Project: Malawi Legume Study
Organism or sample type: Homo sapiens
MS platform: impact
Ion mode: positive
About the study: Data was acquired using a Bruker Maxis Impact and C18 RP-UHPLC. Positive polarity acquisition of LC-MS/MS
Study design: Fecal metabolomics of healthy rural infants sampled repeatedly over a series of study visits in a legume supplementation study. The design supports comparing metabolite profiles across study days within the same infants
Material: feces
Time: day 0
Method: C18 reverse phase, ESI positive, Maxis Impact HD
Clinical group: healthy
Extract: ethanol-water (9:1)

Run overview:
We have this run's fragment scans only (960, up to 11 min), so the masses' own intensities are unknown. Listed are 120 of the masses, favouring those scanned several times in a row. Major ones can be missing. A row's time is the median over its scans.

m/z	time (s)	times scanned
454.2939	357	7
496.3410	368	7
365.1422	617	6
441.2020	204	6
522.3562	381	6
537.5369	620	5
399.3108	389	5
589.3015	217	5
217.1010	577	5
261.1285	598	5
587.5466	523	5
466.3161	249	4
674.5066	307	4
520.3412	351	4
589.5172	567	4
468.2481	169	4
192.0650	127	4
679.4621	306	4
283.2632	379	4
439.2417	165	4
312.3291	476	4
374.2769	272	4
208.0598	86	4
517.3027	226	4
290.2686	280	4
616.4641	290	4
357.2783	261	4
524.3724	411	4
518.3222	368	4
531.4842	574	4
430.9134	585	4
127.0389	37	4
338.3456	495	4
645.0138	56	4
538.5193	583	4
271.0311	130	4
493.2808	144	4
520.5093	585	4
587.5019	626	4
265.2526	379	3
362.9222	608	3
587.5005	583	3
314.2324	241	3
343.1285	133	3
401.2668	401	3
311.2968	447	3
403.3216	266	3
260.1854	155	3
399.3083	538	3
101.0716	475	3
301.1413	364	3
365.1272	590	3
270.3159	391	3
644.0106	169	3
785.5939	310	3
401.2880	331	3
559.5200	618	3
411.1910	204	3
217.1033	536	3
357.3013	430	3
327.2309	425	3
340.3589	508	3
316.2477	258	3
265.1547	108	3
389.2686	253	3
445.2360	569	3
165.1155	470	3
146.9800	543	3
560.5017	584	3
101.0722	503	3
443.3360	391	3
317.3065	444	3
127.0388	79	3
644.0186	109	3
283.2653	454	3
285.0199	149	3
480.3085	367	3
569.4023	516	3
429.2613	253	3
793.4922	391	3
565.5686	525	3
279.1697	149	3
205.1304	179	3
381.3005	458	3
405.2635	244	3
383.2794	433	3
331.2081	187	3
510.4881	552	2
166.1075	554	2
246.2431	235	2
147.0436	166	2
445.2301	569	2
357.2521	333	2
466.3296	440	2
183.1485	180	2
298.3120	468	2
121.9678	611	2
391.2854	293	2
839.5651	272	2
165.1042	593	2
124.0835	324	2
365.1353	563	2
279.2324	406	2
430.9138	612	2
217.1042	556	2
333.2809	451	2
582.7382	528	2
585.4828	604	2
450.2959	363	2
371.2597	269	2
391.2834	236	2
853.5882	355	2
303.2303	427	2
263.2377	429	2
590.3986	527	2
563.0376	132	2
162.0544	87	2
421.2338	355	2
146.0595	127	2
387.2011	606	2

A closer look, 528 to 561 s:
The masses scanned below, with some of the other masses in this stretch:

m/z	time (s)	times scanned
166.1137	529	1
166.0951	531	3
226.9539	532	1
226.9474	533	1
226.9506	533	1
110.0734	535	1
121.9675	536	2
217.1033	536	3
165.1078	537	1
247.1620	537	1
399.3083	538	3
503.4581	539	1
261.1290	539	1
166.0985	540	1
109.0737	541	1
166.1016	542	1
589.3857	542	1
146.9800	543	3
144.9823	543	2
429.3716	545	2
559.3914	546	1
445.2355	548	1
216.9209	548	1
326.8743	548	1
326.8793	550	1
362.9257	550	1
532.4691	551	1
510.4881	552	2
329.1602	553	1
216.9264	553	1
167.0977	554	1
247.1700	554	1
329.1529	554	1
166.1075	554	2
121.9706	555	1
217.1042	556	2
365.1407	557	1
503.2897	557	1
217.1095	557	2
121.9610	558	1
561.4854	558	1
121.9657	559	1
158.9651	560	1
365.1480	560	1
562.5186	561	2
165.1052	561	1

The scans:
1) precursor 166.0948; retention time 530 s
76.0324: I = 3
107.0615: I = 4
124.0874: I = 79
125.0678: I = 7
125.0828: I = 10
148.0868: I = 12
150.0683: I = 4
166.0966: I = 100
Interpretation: Likely formula C8H11N3O ([M+H]+, ion C8H12N3O+).
Chance of each structure for C8H11N3O [M+H]+: CC(=O)Nc1ccc(C)c(N)n1 (in silico) 8%; CC(=O)Nc1cc(C)cc(N)n1 (in silico) 4%; CC(=O)Nc1nc(N)ccc1C (in silico) 3%; none of these 85%
Peak formulas, by exact mass: 107.0615 C6H7N2+ (loss of C2H5NO); 124.0874 C6H10N3+ (loss of C2H2O); 148.0868 C8H10N3+ (loss of H2O); 166.0966 C8H12N3O+ precursor

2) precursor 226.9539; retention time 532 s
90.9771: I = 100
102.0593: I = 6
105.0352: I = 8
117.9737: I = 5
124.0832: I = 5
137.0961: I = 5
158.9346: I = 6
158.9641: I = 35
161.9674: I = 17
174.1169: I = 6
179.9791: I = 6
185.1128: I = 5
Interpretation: Likely salt cluster ion.

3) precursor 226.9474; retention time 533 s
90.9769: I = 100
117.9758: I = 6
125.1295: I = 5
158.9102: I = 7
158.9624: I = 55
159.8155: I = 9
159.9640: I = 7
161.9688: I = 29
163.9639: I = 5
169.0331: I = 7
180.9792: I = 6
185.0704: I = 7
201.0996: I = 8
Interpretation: Likely inorganic or metal-containing ion. A better scan would help confirm this.

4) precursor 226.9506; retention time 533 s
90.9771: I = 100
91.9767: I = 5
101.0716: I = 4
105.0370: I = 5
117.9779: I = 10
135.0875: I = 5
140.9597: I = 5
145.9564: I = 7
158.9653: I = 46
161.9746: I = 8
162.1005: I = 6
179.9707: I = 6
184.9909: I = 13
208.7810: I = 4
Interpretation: Likely salt cluster ion. A better scan would help confirm this.

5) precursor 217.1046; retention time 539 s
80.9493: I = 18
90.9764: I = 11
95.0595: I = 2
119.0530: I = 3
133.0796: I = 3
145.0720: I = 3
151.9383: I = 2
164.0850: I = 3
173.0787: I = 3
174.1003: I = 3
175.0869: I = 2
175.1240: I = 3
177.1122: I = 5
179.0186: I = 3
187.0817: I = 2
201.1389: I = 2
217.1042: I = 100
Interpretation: Likely inorganic or metal-containing ion. A better scan would help confirm this.

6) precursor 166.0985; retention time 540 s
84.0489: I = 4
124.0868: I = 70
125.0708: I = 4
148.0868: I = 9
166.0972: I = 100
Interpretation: Likely formula C8H11N3O ([M+H]+, ion C8H12N3O+).
Chance of each structure for C8H11N3O [M+H]+: N-(2,4-diaminophenyl)acetamide, CC(=O)Nc1ccc(N)cc1N 6%; CC(=O)Nc1ccc(C)c(N)n1 (in silico) 5%; CC(=O)Nc1nc(N)ccc1C (in silico) 4%; CC(=O)Nc1cc(C)cc(N)n1 (in silico) 4%; none of these 81%
Peak formulas, by exact mass: 124.0868 C6H10N3+ (loss of C2H2O); 125.0708 C6H9N2O+ (loss of C2H3N); 148.0868 C8H10N3+ (loss of H2O); 166.0972 C8H12N3O+ precursor

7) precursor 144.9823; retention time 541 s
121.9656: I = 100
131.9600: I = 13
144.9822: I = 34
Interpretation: Likely inorganic or metal-containing ion.

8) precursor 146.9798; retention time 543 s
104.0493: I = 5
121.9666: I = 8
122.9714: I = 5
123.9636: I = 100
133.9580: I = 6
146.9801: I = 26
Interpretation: Likely inorganic or metal-containing ion.

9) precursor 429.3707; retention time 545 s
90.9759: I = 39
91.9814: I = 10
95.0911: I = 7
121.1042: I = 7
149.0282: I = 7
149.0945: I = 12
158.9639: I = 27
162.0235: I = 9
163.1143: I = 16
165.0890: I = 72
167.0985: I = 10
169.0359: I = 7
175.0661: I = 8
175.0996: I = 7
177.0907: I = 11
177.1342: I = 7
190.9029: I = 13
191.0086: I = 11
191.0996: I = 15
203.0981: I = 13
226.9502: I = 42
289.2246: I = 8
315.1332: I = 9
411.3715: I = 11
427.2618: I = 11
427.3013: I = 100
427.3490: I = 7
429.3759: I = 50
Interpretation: Composition C29H49O2+; not identified further. A better scan would help confirm this. Much of the strong signal is not assigned to this ion.

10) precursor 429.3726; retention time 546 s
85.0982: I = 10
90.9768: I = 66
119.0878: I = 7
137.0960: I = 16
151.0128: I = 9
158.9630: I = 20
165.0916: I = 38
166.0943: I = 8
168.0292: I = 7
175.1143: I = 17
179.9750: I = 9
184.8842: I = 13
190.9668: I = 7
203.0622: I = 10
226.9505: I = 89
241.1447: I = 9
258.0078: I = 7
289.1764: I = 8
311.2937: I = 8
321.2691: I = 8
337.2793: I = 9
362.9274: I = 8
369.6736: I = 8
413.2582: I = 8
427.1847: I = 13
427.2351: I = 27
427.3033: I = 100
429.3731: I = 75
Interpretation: Composition C29H49O2+; not identified further. A better scan would help confirm this. Much of the strong signal is not assigned to this ion.

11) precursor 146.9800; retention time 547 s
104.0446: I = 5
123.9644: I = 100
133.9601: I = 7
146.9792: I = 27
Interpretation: Likely inorganic or metal-containing ion.

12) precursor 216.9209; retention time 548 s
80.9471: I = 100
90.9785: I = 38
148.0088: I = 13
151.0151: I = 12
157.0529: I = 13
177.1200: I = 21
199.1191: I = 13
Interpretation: Probably not a sample metabolite as such: salt cluster ion, C2O2ClF3Na3+. A better scan would help confirm this.

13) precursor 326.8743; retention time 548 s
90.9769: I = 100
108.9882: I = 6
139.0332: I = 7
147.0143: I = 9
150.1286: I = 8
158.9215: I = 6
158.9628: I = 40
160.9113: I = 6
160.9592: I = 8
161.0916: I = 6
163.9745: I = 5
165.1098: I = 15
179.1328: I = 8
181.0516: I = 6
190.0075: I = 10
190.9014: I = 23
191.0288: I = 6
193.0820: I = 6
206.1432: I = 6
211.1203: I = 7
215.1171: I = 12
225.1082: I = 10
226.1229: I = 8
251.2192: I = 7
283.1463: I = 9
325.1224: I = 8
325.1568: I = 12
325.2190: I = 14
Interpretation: Probably not a sample metabolite as such: salt cluster ion, C2H4O4Cl2F3Na3K+. A better scan would help confirm this.

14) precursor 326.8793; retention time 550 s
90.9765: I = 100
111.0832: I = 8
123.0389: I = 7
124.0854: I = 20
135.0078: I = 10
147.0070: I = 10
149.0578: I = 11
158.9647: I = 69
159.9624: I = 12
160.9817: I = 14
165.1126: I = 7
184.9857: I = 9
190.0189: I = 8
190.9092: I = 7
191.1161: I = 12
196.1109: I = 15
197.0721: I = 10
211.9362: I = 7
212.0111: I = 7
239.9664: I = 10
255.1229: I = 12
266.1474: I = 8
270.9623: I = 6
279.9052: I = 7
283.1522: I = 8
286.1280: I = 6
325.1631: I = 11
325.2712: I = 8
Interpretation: Probably not a sample metabolite as such: salt cluster ion, C2H4O4Cl2F3Na3K+. A better scan would help confirm this.

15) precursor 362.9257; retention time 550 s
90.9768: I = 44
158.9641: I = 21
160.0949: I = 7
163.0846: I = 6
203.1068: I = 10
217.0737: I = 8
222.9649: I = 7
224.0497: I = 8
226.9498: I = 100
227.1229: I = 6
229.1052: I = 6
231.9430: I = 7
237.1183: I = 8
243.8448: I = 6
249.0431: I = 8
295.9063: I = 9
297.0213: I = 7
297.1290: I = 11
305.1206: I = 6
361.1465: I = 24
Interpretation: Likely salt cluster ion.

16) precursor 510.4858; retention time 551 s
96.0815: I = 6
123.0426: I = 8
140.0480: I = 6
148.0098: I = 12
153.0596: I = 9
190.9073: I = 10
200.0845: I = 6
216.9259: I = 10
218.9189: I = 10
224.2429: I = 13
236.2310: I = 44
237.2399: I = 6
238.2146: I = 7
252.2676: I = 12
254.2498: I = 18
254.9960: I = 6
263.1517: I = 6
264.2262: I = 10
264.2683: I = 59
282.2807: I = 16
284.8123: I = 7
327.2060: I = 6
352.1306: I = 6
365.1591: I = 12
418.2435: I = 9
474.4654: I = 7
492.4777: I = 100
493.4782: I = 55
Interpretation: Fragments are those of a ceramide. Mass fits Cer 18:1;O2/14:0, C32H63NO3, as [M+H]+. Double-bond positions are not determined.
Peak formulas, by exact mass: 96.0815 C6H10N+; 252.2676 C17H34N+; 254.2498 C16H32NO+; 264.2683 C18H34N+; 282.2807 C18H36NO+; 474.4654 C32H60NO+ (loss of 2 H2O); 492.4777 C32H62NO2+ (loss of H2O)

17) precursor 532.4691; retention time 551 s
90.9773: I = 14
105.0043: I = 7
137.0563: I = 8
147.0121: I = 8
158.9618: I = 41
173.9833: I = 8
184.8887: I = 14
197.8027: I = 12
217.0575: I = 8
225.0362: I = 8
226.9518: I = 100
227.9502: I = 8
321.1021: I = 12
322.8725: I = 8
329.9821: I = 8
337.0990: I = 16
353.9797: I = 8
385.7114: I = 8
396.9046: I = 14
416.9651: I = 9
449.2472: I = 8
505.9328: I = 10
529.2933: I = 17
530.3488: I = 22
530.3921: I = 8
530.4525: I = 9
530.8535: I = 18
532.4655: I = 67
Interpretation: Elutes with scan 16, and together they fit one molecule, C32H63NO3, as [M+H]+ there and [M+Na]+ here. That would make the ion C32H63NNaO3+.

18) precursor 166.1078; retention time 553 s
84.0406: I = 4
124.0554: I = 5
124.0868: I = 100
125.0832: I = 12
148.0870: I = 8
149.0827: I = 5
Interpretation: No confident match or formula.

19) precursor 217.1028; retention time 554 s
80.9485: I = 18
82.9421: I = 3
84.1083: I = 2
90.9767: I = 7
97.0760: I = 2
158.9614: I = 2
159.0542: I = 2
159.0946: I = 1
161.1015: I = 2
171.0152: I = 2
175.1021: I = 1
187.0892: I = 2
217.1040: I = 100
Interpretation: Likely inorganic or metal-containing ion.

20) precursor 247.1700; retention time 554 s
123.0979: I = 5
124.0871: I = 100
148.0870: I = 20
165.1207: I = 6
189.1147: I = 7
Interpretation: Ion formula probably C16H23O2+. A better scan would help confirm this.

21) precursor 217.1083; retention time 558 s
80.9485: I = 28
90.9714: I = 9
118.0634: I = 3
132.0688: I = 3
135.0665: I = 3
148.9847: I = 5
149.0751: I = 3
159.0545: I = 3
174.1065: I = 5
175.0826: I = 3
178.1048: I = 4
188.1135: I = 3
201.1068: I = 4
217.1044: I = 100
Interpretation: Likely inorganic or metal-containing ion. A better scan would help confirm this.

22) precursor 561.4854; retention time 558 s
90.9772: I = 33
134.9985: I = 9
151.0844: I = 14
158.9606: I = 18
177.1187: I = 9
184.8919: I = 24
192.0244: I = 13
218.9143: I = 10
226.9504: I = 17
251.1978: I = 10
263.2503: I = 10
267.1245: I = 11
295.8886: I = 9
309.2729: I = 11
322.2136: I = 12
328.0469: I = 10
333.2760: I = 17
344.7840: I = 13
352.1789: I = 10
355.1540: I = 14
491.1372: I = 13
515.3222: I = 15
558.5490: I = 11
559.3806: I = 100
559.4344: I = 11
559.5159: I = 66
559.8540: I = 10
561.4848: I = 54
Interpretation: Ion formula probably C34H66NaO4+. This ion alone may not settle the call. Much of the strong signal is not assigned to this ion.

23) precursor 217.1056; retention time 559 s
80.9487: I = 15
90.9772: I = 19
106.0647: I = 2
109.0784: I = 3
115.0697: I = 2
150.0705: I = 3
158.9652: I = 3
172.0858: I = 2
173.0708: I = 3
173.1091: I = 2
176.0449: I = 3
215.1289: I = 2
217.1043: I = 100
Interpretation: Likely inorganic or metal-containing ion. A better scan would help confirm this.

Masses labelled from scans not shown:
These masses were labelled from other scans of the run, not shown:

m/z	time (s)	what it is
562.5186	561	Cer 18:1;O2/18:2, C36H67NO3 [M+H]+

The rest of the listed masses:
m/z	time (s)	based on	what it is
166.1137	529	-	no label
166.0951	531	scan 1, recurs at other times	probably C8H11N3O [M+H]+ (perhaps background, or a peak's tail)
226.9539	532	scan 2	probably a salt cluster ion
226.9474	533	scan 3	probably an inorganic or metal-containing ion
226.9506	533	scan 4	probably a salt cluster ion
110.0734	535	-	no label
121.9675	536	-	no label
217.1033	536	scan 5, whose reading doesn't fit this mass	no label
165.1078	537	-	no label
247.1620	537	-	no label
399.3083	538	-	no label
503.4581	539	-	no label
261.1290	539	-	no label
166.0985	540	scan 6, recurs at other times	probably C8H11N3O [M+H]+ (perhaps background, or a peak's tail)
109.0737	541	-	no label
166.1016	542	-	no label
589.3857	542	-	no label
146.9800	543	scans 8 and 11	probably an inorganic or metal-containing ion
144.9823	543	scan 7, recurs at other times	probably an inorganic or metal-containing ion (perhaps background, or a peak's tail)
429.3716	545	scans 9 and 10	probably C29H49O2+ (the spectrum may be mixed)
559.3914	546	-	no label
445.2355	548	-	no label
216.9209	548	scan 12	probably a salt cluster ion
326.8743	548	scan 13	probably a salt cluster ion
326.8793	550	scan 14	probably a salt cluster ion
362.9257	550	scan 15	probably a salt cluster ion
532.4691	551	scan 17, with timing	probably [M+Na]+ of the molecule that gives 510.4881 (Cer 18:1;O2/14:0)
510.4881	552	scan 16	Cer 18:1;O2/14:0, C32H63NO3 [M+H]+
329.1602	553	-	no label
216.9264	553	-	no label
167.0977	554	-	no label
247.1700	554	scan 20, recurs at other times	tentatively C16H23O2+ (perhaps background, or a peak's tail)
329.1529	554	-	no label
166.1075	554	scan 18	no label
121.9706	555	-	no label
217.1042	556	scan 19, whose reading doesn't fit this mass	no label
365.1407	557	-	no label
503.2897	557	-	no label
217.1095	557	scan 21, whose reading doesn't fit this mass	no label
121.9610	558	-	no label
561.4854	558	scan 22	tentatively C34H66NaO4+ (the spectrum may be mixed)
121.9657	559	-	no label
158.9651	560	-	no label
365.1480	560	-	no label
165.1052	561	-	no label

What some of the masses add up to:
- At 552 s, 2 masses probably come from one molecule, Cer 18:1;O2/14:0 (C32H63NO3): 510.4881 [M+H]+ and 532.4691 [M+Na]+.